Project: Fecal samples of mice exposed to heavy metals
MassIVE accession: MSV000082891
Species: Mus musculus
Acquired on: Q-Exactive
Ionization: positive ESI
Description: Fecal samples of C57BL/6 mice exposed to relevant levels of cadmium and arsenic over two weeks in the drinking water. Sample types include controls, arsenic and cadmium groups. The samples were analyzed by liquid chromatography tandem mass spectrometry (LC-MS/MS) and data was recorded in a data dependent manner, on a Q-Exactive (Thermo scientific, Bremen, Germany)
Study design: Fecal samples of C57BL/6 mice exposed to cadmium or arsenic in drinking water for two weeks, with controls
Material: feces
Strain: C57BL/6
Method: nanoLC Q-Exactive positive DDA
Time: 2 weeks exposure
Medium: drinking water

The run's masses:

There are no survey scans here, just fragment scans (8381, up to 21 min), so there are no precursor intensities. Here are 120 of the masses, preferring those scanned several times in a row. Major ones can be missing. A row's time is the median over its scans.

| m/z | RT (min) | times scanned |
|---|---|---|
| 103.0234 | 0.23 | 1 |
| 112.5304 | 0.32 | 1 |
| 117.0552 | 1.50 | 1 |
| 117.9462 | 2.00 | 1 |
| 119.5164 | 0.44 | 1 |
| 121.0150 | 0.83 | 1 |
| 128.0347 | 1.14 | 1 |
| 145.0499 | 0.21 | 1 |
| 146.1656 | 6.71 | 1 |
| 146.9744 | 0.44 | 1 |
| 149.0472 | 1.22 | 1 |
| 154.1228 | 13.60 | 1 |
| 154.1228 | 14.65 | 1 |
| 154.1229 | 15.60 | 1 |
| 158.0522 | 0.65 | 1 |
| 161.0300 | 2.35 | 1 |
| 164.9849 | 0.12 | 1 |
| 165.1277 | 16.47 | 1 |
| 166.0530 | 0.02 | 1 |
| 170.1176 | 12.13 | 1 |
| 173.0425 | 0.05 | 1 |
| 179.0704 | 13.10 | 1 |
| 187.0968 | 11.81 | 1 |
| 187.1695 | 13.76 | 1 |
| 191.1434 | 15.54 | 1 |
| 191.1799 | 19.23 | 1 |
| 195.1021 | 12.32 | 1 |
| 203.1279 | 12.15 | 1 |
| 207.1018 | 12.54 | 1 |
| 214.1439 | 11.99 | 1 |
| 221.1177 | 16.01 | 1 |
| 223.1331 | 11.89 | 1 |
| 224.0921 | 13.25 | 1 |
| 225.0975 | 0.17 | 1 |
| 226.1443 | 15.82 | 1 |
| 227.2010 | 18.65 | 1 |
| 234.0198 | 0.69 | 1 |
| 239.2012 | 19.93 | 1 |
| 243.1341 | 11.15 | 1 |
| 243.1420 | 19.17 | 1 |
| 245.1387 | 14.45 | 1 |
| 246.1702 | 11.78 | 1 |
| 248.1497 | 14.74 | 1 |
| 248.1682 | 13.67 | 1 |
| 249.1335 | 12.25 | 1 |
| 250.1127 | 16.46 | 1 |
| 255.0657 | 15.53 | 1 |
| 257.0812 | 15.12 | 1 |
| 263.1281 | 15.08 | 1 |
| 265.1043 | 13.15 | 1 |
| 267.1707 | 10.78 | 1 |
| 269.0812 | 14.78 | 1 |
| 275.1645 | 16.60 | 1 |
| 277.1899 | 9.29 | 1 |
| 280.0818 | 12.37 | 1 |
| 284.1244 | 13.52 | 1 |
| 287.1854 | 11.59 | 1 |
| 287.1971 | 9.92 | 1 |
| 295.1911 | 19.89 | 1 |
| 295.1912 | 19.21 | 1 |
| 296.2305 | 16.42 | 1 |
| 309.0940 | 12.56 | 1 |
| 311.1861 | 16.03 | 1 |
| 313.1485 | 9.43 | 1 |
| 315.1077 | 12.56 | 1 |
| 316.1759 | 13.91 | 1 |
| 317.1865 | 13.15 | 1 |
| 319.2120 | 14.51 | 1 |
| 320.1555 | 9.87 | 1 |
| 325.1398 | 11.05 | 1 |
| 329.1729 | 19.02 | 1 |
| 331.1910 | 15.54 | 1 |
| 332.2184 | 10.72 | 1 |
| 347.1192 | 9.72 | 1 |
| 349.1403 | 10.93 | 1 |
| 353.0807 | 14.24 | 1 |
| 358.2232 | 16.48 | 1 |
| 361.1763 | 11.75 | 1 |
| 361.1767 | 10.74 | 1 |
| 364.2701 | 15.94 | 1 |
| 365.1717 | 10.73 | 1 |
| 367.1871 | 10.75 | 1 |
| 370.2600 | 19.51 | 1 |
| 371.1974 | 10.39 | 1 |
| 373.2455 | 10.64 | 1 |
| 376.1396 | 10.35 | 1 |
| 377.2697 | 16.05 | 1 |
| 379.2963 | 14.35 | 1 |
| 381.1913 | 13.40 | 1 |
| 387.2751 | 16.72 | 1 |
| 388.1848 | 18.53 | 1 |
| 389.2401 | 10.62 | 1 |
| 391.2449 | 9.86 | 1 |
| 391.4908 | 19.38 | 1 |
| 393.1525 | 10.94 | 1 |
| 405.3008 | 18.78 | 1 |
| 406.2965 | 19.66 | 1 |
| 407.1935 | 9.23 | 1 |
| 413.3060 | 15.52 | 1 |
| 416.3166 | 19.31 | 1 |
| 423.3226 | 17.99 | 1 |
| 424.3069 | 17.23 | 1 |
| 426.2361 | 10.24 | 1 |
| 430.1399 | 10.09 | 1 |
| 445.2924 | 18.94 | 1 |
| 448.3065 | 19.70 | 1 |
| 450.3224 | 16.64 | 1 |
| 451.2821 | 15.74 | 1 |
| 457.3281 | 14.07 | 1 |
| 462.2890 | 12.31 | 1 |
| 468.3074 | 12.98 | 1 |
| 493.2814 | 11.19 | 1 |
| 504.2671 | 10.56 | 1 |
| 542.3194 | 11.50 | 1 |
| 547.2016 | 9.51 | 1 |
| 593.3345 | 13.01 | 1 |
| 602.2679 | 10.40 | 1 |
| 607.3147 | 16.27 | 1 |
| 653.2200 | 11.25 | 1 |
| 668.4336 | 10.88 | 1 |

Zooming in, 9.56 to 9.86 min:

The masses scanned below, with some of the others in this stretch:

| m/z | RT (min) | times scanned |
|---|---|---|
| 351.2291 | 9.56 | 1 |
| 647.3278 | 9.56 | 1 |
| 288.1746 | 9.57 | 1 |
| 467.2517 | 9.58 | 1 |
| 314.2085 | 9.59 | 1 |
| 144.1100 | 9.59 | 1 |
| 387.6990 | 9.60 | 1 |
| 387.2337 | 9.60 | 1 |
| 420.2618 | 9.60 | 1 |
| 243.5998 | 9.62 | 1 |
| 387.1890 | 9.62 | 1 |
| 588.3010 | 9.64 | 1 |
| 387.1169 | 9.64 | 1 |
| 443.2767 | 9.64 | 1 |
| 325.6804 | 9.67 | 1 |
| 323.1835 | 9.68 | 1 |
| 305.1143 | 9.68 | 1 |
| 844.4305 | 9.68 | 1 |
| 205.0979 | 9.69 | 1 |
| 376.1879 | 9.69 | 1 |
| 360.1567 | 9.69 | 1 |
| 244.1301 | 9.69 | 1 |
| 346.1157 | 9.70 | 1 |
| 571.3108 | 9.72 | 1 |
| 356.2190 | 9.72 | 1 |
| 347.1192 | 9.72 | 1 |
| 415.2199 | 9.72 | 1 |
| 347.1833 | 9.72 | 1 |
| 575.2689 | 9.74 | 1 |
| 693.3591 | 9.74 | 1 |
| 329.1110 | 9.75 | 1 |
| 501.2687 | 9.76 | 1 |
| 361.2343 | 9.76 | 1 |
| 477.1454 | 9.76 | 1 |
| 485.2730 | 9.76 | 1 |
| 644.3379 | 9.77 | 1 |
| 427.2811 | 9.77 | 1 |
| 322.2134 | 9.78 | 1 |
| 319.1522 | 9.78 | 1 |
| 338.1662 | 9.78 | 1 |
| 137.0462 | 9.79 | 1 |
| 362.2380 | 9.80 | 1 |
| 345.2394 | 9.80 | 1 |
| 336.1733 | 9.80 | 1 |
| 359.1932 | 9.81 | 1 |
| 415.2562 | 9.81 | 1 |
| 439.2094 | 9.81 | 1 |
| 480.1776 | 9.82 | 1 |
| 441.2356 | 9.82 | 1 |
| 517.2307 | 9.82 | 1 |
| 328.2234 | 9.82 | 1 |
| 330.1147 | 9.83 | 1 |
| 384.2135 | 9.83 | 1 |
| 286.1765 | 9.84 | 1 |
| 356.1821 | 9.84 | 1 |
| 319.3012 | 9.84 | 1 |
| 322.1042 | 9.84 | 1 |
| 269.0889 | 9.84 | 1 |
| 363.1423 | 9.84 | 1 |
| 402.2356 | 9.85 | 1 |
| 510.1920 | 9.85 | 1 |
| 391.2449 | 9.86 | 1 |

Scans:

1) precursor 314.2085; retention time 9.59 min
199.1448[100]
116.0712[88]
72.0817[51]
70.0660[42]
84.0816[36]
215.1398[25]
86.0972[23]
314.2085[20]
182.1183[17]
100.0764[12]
C15H28N3O4+; most likely C15H27N3O4 as [M+H]+. No structure assigned.
Annotated peaks: 314.2085 C15H28N3O4+ (precursor) | 215.1398 C10H19N2O3+ | 199.1448 C10H19N2O2+ | 182.1183 C10H16NO2+ | 116.0712 C5H10NO2+ | 100.0764 C5H10NO+ | 86.0972 C5H12N+ | 84.0816 C5H10N+ | 72.0817 C4H10N+ | 70.0660 C4H8N+

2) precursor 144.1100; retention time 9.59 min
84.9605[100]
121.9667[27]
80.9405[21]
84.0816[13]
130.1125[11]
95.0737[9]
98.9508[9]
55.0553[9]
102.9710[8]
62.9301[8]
No confident formula. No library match.

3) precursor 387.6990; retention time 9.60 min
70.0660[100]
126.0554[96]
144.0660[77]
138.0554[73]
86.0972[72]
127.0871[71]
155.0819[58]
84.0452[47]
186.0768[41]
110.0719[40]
Fragments with one fitting formula: 144.0660 C6H10NO3+, 127.0871 C6H11N2O+, 126.0554 C6H8NO2+, 110.0719 C5H8N3+, 86.0972 C5H12N+, 84.0452 C4H6NO+, 70.0660 C4H8N+. Often a marker: 110.0719 (histidine immonium), 86.0972 (leucine or isoleucine immonium), 84.0452 (glutamate or glutamine fragment); isomers are possible. No confident formula. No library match.

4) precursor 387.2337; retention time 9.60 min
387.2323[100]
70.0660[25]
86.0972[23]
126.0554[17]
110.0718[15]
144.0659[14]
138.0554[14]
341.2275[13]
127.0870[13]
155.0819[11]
Fragments with one fitting formula: 144.0659 C6H10NO3+, 127.0870 C6H11N2O+, 126.0554 C6H8NO2+, 110.0718 C5H8N3+, 86.0972 C5H12N+, 70.0660 C4H8N+. Often a marker: 110.0718 (histidine immonium), 86.0972 (leucine or isoleucine immonium), 70.0660 (proline immonium); isomers are possible. No confident formula. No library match.

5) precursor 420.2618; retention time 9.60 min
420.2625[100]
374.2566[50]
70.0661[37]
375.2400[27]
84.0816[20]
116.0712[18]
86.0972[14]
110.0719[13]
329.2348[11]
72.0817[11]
Neutral losses: CH2O2 to 374.2566. Fragments with one fitting formula: 116.0712 C5H10NO2+, 110.0719 C5H8N3+, 86.0972 C5H12N+, 84.0816 C5H10N+, 72.0817 C4H10N+, 70.0661 C4H8N+. Often a marker: 110.0719 (histidine immonium), 86.0972 (leucine or isoleucine immonium), 84.0816 (lysine or pipecolate immonium); isomers are possible. Candidate ion formulas, none certain: C21H34N5O4+ 0.49; C20H38NO8+ 0.21. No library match.

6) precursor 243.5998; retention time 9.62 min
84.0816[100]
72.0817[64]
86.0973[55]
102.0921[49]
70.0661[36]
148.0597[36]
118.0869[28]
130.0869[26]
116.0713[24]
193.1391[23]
No confident formula. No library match.

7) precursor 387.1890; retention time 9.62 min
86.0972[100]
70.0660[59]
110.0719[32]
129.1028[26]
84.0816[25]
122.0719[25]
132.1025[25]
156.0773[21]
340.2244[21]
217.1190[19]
Fragments with one fitting formula: 156.0773 C6H10N3O2+, 132.1025 C6H14NO2+, 129.1028 C6H13N2O+, 122.0719 C6H8N3+, 110.0719 C5H8N3+, 86.0972 C5H12N+, 84.0816 C5H10N+, 70.0660 C4H8N+. Often a marker: 110.0719 (histidine immonium), 86.0972 (leucine or isoleucine immonium), 84.0816 (lysine or pipecolate immonium); isomers are possible. No confident formula. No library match.

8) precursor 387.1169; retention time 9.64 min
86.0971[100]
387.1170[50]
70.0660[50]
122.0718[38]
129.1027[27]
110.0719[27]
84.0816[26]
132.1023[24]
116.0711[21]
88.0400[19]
Fragments with one fitting formula: 132.1023 C6H14NO2+, 129.1027 C6H13N2O+, 122.0718 C6H8N3+, 116.0711 C5H10NO2+, 110.0719 C5H8N3+, 88.0400 C3H6NO2+, 86.0971 C5H12N+, 84.0816 C5H10N+, 70.0660 C4H8N+. Often a marker: 110.0719 (histidine immonium), 86.0971 (leucine or isoleucine immonium), 84.0816 (lysine or pipecolate immonium); isomers are possible. No confident formula. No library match.

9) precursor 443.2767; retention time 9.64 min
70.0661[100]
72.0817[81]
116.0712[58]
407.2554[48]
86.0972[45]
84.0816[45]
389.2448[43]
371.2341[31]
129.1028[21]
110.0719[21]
Fragments with one fitting formula: 129.1028 C6H13N2O+, 116.0712 C5H10NO2+, 110.0719 C5H8N3+, 86.0972 C5H12N+, 84.0816 C5H10N+, 72.0817 C4H10N+, 70.0661 C4H8N+. Often a marker: 110.0719 (histidine immonium), 86.0972 (leucine or isoleucine immonium), 84.0816 (lysine or pipecolate immonium); isomers are possible. Candidate ion formulas, none certain: C22H39N2O7+ 0.47. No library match.

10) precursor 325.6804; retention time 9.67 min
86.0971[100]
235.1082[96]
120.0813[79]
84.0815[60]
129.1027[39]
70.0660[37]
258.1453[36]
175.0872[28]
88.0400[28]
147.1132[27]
Fragments with one fitting formula: 120.0813 C8H10N+, 88.0400 C3H6NO2+, 86.0971 C5H12N+, 84.0815 C5H10N+, 70.0660 C4H8N+. Often a marker: 120.0813 (phenylalanine immonium), 86.0971 (leucine or isoleucine immonium), 84.0815 (lysine or pipecolate immonium); isomers are possible. No confident formula. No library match.

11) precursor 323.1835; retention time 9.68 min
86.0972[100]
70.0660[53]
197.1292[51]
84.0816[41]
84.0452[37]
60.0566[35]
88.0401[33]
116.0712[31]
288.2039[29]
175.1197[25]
Fragments with one fitting formula: 116.0712 C5H10NO2+, 88.0401 C3H6NO2+, 86.0972 C5H12N+, 84.0816 C5H10N+, 84.0452 C4H6NO+, 70.0660 C4H8N+. Often a marker: 86.0972 (leucine or isoleucine immonium), 84.0816 (lysine or pipecolate immonium), 84.0452 (glutamate or glutamine fragment); isomers are possible. No confident formula. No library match.

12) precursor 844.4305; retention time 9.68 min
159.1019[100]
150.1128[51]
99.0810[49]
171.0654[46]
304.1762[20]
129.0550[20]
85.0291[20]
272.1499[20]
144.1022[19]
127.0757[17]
Fragments with one fitting formula: 150.1128 C6H16NO3+, 127.0757 C7H11O2+, 99.0810 C6H11O+, 85.0291 C4H5O2+. No confident formula. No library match.

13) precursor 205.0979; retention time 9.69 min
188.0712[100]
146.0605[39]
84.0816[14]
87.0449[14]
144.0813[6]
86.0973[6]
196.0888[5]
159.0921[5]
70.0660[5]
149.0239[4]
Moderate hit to Tryptophan, NC(Cc1c[nH]c2ccccc12)C(=O)O; C11H12N2O2 as [M+H]+. The formula is firmer than the structure. Could also be O=C(O)CNCc1c[nH]c2ccccc12.
Annotated peaks: 188.0712 C11H10NO2+ | 159.0921 C10H11N2+ | 146.0605 C9H8NO+ | 144.0813 C10H10N+

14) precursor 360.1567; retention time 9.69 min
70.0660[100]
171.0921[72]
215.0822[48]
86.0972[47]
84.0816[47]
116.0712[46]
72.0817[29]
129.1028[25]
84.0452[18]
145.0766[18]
C18H22N3O5+; most likely C18H21N3O5 as [M+H]+. No structure assigned.
Annotated peaks: 215.0822 C12H11N2O2+ | 171.0921 C11H11N2+ | 145.0766 C9H9N2+ | 129.1028 C6H13N2O+ | 116.0712 C5H10NO2+ | 86.0972 C5H12N+ | 84.0816 C5H10N+ | 84.0452 C4H6NO+ | 72.0817 C4H10N+ | 70.0660 C4H8N+
Ranked candidates for C18H21N3O5 [M+H]+: CC(C)C(NC(=O)C1Cc2c([nH]c3ccccc23)C(C(=O)O)N1)C(=O)O (in silico) 0.10 | not listed 0.90

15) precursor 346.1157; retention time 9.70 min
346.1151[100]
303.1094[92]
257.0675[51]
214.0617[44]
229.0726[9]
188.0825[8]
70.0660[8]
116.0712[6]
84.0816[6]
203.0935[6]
Fragments with one fitting formula: 116.0712 C5H10NO2+, 84.0816 C5H10N+, 70.0660 C4H8N+. No confident formula. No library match.

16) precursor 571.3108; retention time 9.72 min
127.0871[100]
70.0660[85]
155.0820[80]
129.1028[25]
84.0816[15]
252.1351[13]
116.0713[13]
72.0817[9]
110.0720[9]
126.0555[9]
C25H43N6O9+; most likely C25H42N6O9 as [M+H]+. No structure assigned. Class: Polypeptides.
Annotated peaks: 252.1351 C12H18N3O3+ | 155.0820 C7H11N2O2+ | 129.1028 C6H13N2O+ | 127.0871 C6H11N2O+ | 126.0555 C6H8NO2+ | 116.0713 C5H10NO2+ | 110.0720 C5H8N3+ | 84.0816 C5H10N+ | 72.0817 C4H10N+ | 70.0660 C4H8N+
Ranked candidates for C25H42N6O9 [M+H]+: CC(C)C(NC(=O)C(NC(=O)C(NC(=O)C1CCCN1C(=O)C1CCCN1C(=O)CN)C(C)O)C(C)O)C(=O)O (in silico) 0.15 | not listed 0.85

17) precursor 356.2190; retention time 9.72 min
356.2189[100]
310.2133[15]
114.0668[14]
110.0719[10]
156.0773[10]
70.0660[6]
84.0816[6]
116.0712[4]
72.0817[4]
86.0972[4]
C17H30N3O5+; most likely C17H29N3O5 as [M+H]+. No structure assigned. This scan alone may not settle the call.
Annotated peaks: 356.2189 C17H30N3O5+ (precursor) | 310.2133 C16H28N3O3+ | 156.0773 C6H10N3O2+ | 114.0668 C4H8N3O+ | 110.0719 C5H8N3+ | 86.0972 C5H12N+ | 84.0816 C5H10N+ | 72.0817 C4H10N+ | 70.0660 C4H8N+

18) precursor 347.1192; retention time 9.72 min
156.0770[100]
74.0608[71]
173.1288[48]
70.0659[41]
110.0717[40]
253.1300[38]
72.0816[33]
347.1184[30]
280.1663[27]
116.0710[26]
Fragments with one fitting formula: 156.0770 C6H10N3O2+, 116.0710 C5H10NO2+, 110.0717 C5H8N3+, 74.0608 C3H8NO+, 72.0816 C4H10N+, 70.0659 C4H8N+. Often a marker: 110.0717 (histidine immonium), 70.0659 (proline immonium); isomers are possible. No confident formula. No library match.

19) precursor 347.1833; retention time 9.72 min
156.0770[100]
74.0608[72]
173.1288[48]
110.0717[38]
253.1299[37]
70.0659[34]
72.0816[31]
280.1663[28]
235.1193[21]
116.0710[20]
Fragments with one fitting formula: 156.0770 C6H10N3O2+, 116.0710 C5H10NO2+, 110.0717 C5H8N3+, 74.0608 C3H8NO+, 72.0816 C4H10N+, 70.0659 C4H8N+. Often a marker: 110.0717 (histidine immonium), 70.0659 (proline immonium); isomers are possible. Candidate ion formulas, none certain: C16H23N6O3+ 0.19. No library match.

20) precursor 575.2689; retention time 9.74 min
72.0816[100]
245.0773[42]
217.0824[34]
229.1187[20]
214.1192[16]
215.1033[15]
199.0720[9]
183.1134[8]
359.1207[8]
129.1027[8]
Best ion formula, uncertain: C23H39N6O11+.
Annotated peaks: 359.1207 C13H19N4O8+ | 245.0773 C9H13N2O6+ | 229.1187 C10H17N2O4+ | 217.0824 C8H13N2O5+ | 215.1033 C9H15N2O4+ | 214.1192 C9H16N3O3+ | 199.0720 C8H11N2O4+ | 183.1134 C9H15N2O2+ | 129.1027 C6H13N2O+ | 72.0816 C4H10N+

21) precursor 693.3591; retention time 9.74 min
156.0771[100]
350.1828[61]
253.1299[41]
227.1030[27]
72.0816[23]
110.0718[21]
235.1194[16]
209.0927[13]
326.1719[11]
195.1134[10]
Best ion formula, uncertain: C31H49N8O10+.
Annotated peaks: 326.1719 C15H24N3O5+ | 227.1030 C10H15N2O4+ | 209.0927 C10H13N2O3+ | 195.1134 C10H15N2O2+ | 156.0771 C6H10N3O2+ | 110.0718 C5H8N3+ | 72.0816 C4H10N+

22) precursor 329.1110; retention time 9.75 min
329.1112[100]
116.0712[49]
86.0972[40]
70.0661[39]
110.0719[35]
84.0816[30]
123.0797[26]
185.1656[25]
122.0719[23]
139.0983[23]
Fragments with one fitting formula: 139.0983 C6H11N4+, 122.0719 C6H8N3+, 116.0712 C5H10NO2+, 110.0719 C5H8N3+, 86.0972 C5H12N+, 84.0816 C5H10N+, 70.0661 C4H8N+. Often a marker: 110.0719 (histidine immonium), 86.0972 (leucine or isoleucine immonium), 84.0816 (lysine or pipecolate immonium); isomers are possible. No confident formula. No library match.

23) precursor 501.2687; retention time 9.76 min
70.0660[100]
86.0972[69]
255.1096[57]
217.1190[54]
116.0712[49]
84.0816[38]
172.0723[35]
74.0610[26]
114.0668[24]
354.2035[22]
Best ion formula, uncertain: C21H37N6O8+. This scan alone may not settle the call.
Annotated peaks: 354.2035 C17H28N3O5+ | 217.1190 C9H17N2O4+ | 172.0723 C6H10N3O3+ | 116.0712 C5H10NO2+ | 114.0668 C4H8N3O+ | 86.0972 C5H12N+ | 84.0816 C5H10N+ | 74.0610 C3H8NO+ | 70.0660 C4H8N+

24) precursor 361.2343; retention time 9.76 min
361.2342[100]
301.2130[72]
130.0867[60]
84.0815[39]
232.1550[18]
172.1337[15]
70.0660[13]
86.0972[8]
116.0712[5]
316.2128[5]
C17H33N2O6+; most likely C17H32N2O6 as [M+H]+. No structure assigned.
Annotated peaks: 361.2342 C17H33N2O6+ (precursor) | 316.2128 C16H30NO5+ | 301.2130 C15H29N2O4+ | 232.1550 C11H22NO4+ | 172.1337 C9H18NO2+ | 130.0867 C6H12NO2+ | 116.0712 C5H10NO2+ | 86.0972 C5H12N+ | 84.0815 C5H10N+ | 70.0660 C4H8N+

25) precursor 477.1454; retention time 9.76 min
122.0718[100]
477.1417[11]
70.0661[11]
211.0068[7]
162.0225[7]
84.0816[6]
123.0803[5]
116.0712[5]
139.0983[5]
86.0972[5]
Best ion formula, uncertain: C21H25N4O7S+.
Annotated peaks: 477.1417 C21H25N4O7S+ (precursor) | 211.0068 C9H7O4S+ | 162.0225 C5H8NO3S+ | 139.0983 C6H11N4+ | 123.0803 C8H11O+ | 122.0718 C6H8N3+ | 116.0712 C5H10NO2+ | 86.0972 C5H12N+ | 84.0816 C5H10N+ | 70.0661 C4H8N+
Ranked candidates for C21H24N4O7S [M+H]+: Acefurtiamine, CC(=O)OCC(=O)OCCC(SC(=O)c1ccco1)=C(C)N(C=O)Cc1cnc(C)nc1N 0.18 | not listed 0.82

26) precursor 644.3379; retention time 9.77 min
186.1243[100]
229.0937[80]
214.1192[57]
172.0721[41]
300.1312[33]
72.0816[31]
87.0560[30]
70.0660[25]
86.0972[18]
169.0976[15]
C26H46N9O10+; most likely C26H45N9O10 as [M+H]+. No structure assigned.
Annotated peaks: 214.1192 C9H16N3O3+ | 186.1243 C8H16N3O2+ | 172.0721 C6H10N3O3+ | 169.0976 C8H13N2O2+ | 87.0560 C3H7N2O+ | 86.0972 C5H12N+ | 72.0816 C4H10N+ | 70.0660 C4H8N+

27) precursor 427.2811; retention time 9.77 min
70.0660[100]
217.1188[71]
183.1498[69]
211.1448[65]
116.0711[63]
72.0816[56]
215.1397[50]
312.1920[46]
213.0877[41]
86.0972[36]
Best ion formula, uncertain: C22H39N2O6+.
Annotated peaks: 217.1188 C9H17N2O4+ | 215.1397 C10H19N2O3+ | 213.0877 C9H13N2O4+ | 211.1448 C11H19N2O2+ | 183.1498 C10H19N2O+ | 116.0711 C5H10NO2+ | 86.0972 C5H12N+ | 72.0816 C4H10N+ | 70.0660 C4H8N+

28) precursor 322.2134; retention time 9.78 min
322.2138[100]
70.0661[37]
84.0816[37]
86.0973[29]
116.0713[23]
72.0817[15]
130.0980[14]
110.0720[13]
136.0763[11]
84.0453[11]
Candidate ion formulas, none certain: C17H28N3O3+ 0.73. If right, neutral C17H27N3O3, [M+H]+. Under C17H28N3O3+: fragments: 136.0763 C8H10NO+, 130.0980 C5H12N3O+, 116.0713 C5H10NO2+, 110.0720 C5H8N3+, 86.0973 C5H12N+, 84.0816 C5H10N+, 84.0453 C4H6NO+, 72.0817 C4H10N+, 70.0661 C4H8N+. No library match.

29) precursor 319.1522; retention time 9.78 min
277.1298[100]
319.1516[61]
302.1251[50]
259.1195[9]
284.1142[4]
Best ion formula, uncertain: C14H19N6O3+.

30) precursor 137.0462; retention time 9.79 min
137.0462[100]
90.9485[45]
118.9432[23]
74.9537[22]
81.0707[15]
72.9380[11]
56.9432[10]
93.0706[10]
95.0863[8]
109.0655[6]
Best ion formula, uncertain: C5H5N4O+. Some main peaks are unassigned, so the spectrum may be mixed.

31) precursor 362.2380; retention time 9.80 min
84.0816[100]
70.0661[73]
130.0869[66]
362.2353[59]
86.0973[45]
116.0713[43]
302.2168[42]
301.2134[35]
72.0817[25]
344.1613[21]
Best ion formula, uncertain: C17H33N2O6+. What was isolated is the M+1 isotope of that ion.

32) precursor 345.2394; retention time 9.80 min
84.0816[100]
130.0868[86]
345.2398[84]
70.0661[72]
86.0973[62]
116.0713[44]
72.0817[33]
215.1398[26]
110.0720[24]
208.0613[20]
C17H33N2O5+; most likely C17H32N2O5 as [M+H]+. No structure assigned.
Annotated peaks: 345.2398 C17H33N2O5+ (precursor) | 215.1398 C10H19N2O3+ | 130.0868 C6H12NO2+ | 116.0713 C5H10NO2+ | 86.0973 C5H12N+ | 84.0816 C5H10N+ | 72.0817 C4H10N+ | 70.0661 C4H8N+
Ranked candidates for C17H32N2O5 [M+H]+: NCCCCC(NC(=O)CCCCCCCCCC(=O)O)C(=O)O (in silico) 0.07 | NC(CCCCNC(=O)CCCCCCCCCC(=O)O)C(=O)O (in silico) 0.03 | not listed 0.90

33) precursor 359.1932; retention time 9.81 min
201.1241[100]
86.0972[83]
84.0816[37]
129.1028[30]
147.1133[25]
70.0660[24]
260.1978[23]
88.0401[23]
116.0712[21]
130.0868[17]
C15H27N4O6+; most likely C15H26N4O6 as [M+H]+. No structure assigned.
Annotated peaks: 260.1978 C12H26N3O3+ | 201.1241 C9H17N2O3+ | 147.1133 C6H15N2O2+ | 130.0868 C6H12NO2+ | 129.1028 C6H13N2O+ | 116.0712 C5H10NO2+ | 88.0401 C3H6NO2+ | 86.0972 C5H12N+ | 84.0816 C5H10N+ | 70.0660 C4H8N+
Ranked candidates for C15H26N4O6 [M+H]+: Asp-Lys-Pro, NCCCCC(NC(=O)C(N)CC(=O)O)C(=O)N1CCCC1C(=O)O 0.14 | not listed 0.86

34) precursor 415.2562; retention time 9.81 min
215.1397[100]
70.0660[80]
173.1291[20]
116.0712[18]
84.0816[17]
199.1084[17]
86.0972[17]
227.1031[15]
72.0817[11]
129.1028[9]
C19H35N4O6+; most likely C19H34N4O6 as [M+H]+. No structure assigned.
Annotated peaks: 227.1031 C10H15N2O4+ | 215.1397 C10H19N2O3+ | 199.1084 C9H15N2O3+ | 173.1291 C8H17N2O2+ | 129.1028 C6H13N2O+ | 116.0712 C5H10NO2+ | 86.0972 C5H12N+ | 84.0816 C5H10N+ | 72.0817 C4H10N+ | 70.0660 C4H8N+
Ranked candidates for C19H34N4O6 [M+H]+: CCC(C)C(NC(=O)C(N)CO)C(=O)N1CCCC1C(=O)NC(C(=O)O)C(C)C (in silico) 0.08 | CC(C)CC(NC(=O)C(N)CO)C(=O)N1CCCC1C(=O)NC(C(=O)O)C(C)C (in silico) 0.04 | not listed 0.88

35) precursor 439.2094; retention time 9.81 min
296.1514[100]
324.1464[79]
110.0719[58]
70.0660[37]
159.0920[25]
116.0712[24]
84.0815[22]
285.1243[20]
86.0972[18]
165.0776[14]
[M+H]+ of C22H26N6O4; probably NC(Cc1cnc[nH]1)C(=O)NC(Cc1c[nH]c2ccccc12)C(=O)N1CCCC1C(=O)O or a near isomer.
Annotated peaks: 324.1464 C17H18N5O2+ | 296.1514 C16H18N5O+ | 285.1243 C16H17N2O3+ | 165.0776 C7H9N4O+ | 159.0920 C10H11N2+ | 116.0712 C5H10NO2+ | 110.0719 C5H8N3+ | 86.0972 C5H12N+ | 84.0815 C5H10N+ | 70.0660 C4H8N+

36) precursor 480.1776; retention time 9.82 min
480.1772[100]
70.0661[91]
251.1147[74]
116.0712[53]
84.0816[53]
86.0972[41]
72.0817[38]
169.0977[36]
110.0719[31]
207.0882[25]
Candidate ion formulas, none certain: C25H26N3O7+ 0.66; C17H30N5O9S+ 0.11. If right, neutral C25H25N3O7, [M+H]+. Under C25H26N3O7+: assigned ions: 207.0882 C8H15O6+, 169.0977 C8H13N2O2+, 116.0712 C5H10NO2+, 110.0719 C5H8N3+, 86.0972 C5H12N+, 84.0816 C5H10N+, 72.0817 C4H10N+, 70.0661 C4H8N+. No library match.

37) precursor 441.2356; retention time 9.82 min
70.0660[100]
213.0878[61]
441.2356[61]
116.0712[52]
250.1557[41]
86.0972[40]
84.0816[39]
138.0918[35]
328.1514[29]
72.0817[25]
C20H33N4O7+; most likely C20H32N4O7 as [M+H]+. No structure assigned.
Annotated peaks: 441.2356 C20H33N4O7+ (precursor) | 328.1514 C14H22N3O6+ | 250.1557 C13H20N3O2+ | 213.0878 C9H13N2O4+ | 138.0918 C8H12NO+ | 116.0712 C5H10NO2+ | 86.0972 C5H12N+ | 84.0816 C5H10N+ | 72.0817 C4H10N+ | 70.0660 C4H8N+

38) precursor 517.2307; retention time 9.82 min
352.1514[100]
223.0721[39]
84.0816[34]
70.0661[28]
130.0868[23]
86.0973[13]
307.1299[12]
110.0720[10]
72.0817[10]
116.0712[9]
Fragments with one fitting formula: 130.0868 C6H12NO2+, 116.0712 C5H10NO2+, 110.0720 C5H8N3+, 86.0973 C5H12N+, 84.0816 C5H10N+, 72.0817 C4H10N+, 70.0661 C4H8N+. Often a marker: 84.0816 (lysine or pipecolate immonium), 70.0661 (proline immonium); isomers are possible. Candidate ion formulas, none certain: C25H33N4O8+ 0.11. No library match.

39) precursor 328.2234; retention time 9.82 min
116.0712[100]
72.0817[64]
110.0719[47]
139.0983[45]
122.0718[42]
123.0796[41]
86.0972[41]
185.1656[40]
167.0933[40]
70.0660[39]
Best ion formula, uncertain: C16H30N3O4+.
Annotated peaks: 185.1656 C10H21N2O+ | 123.0796 C6H9N3+• | 122.0718 C6H8N3+ | 116.0712 C5H10NO2+ | 110.0719 C5H8N3+ | 86.0972 C5H12N+ | 72.0817 C4H10N+ | 70.0660 C4H8N+
Ranked candidates for C16H29N3O4 [M+H]+: Leu-Val-Pro, CC(C)CC(N)C(=O)NC(C(=O)N1CCCC1C(=O)O)C(C)C 0.19 | Ile-Val-Pro, CCC(C)C(N)C(=O)NC(C(=O)N1CCCC1C(=O)O)C(C)C 0.12 | Val-Leu-Pro, CC(C)CC(NC(=O)C(N)C(C)C)C(=O)N1CCCC1C(=O)O 0.10 | Val-Ile-Pro, CCC(C)C(NC(=O)C(N)C(C)C)C(=O)N1CCCC1C(=O)O 0.07 | not listed 0.52

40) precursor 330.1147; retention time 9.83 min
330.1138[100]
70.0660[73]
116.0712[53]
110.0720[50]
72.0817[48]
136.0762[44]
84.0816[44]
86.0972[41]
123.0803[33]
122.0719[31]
Fragments with one fitting formula: 136.0762 C8H10NO+, 122.0719 C6H8N3+, 116.0712 C5H10NO2+, 110.0720 C5H8N3+, 86.0972 C5H12N+, 84.0816 C5H10N+, 72.0817 C4H10N+, 70.0660 C4H8N+. Often a marker: 136.0762 (tyrosine immonium), 110.0720 (histidine immonium), 86.0972 (leucine or isoleucine immonium); isomers are possible. No confident formula. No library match.

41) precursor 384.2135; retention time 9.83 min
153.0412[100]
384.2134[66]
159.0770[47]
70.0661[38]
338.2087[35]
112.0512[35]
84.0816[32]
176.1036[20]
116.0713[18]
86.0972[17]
Best ion formula, uncertain: C18H30N3O6+. Another ion of the same compound would help confirm this.
Annotated peaks: 384.2134 C18H30N3O6+ (precursor) | 338.2087 C17H28N3O4+ | 176.1036 C6H14N3O3+ | 159.0770 C6H11N2O3+ | 153.0412 C4H9O6+ | 116.0713 C5H10NO2+ | 112.0512 C4H6N3O+ | 86.0972 C5H12N+ | 84.0816 C5H10N+ | 70.0661 C4H8N+

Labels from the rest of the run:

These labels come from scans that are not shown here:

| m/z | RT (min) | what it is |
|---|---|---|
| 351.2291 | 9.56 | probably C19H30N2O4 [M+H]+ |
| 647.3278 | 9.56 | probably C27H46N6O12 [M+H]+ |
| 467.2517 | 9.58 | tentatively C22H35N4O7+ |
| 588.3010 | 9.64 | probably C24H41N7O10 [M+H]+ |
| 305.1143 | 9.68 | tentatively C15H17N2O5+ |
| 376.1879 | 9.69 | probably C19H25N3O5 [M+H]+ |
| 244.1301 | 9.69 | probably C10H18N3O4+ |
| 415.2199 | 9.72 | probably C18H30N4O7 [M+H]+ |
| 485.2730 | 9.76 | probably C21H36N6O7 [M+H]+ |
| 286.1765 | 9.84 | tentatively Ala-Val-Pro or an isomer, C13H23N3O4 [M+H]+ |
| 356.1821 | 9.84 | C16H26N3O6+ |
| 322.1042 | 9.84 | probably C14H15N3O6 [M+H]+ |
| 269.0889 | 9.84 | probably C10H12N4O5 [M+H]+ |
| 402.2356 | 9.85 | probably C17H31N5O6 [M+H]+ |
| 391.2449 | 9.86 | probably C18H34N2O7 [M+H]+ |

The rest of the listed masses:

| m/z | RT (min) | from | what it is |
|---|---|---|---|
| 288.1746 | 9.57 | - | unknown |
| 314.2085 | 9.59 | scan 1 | probably C15H27N3O4 [M+H]+ |
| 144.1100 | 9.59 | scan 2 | unknown |
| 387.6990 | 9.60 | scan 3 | unknown |
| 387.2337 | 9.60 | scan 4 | unknown |
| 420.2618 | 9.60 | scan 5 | unknown |
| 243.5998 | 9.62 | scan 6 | unknown |
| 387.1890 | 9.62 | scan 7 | unknown |
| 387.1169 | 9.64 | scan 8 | unknown |
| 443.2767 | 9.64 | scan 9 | unknown |
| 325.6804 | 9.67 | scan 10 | unknown |
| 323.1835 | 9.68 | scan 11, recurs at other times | unknown (perhaps background, or a peak's tail) |
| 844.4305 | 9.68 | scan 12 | unknown |
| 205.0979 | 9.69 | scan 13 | tentatively Tryptophan or an isomer, C11H12N2O2 [M+H]+ |
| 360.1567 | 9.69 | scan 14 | probably C18H21N3O5 [M+H]+ |
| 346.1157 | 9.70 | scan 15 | unknown |
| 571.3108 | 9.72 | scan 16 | probably C25H42N6O9 [M+H]+ |
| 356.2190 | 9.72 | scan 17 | probably C17H29N3O5 [M+H]+ |
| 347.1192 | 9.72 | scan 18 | unknown |
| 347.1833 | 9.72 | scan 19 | unknown |
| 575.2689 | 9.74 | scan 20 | tentatively C23H39N6O11+ |
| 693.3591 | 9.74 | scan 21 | tentatively C31H49N8O10+ |
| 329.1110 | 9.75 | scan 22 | unknown |
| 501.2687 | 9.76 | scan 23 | tentatively C21H37N6O8+ |
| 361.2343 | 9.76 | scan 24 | probably C17H32N2O6 [M+H]+ |
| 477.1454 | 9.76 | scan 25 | tentatively C21H25N4O7S+ |
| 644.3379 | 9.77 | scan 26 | probably C26H45N9O10 [M+H]+ |
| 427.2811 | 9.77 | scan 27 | tentatively C22H39N2O6+ |
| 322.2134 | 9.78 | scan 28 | unknown |
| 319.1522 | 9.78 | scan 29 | tentatively C14H19N6O3+ |
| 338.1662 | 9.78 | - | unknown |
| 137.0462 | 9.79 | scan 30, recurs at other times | tentatively C5H5N4O+ (the spectrum may be mixed) (perhaps background, or a peak's tail) |
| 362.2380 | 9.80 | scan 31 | perhaps an isotope peak of C17H33N2O6+ |
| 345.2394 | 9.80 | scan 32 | probably C17H32N2O5 [M+H]+ |
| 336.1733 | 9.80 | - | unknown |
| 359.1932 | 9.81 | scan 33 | probably C15H26N4O6 [M+H]+ |
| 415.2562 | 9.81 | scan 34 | probably C19H34N4O6 [M+H]+ |
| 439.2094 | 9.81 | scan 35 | likely NC(Cc1cnc[nH]1)C(=O)NC(Cc1c[nH]c2ccccc12)C(=O)N1CCCC1C(=O)O or an isomer, C22H26N6O4 [M+H]+ |
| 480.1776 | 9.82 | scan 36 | unknown |
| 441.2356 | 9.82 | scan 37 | probably C20H32N4O7 [M+H]+ |
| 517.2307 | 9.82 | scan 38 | unknown |
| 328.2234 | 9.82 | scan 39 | tentatively C16H30N3O4+ |
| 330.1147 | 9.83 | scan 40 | unknown |
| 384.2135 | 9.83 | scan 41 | tentatively C18H30N3O6+ |
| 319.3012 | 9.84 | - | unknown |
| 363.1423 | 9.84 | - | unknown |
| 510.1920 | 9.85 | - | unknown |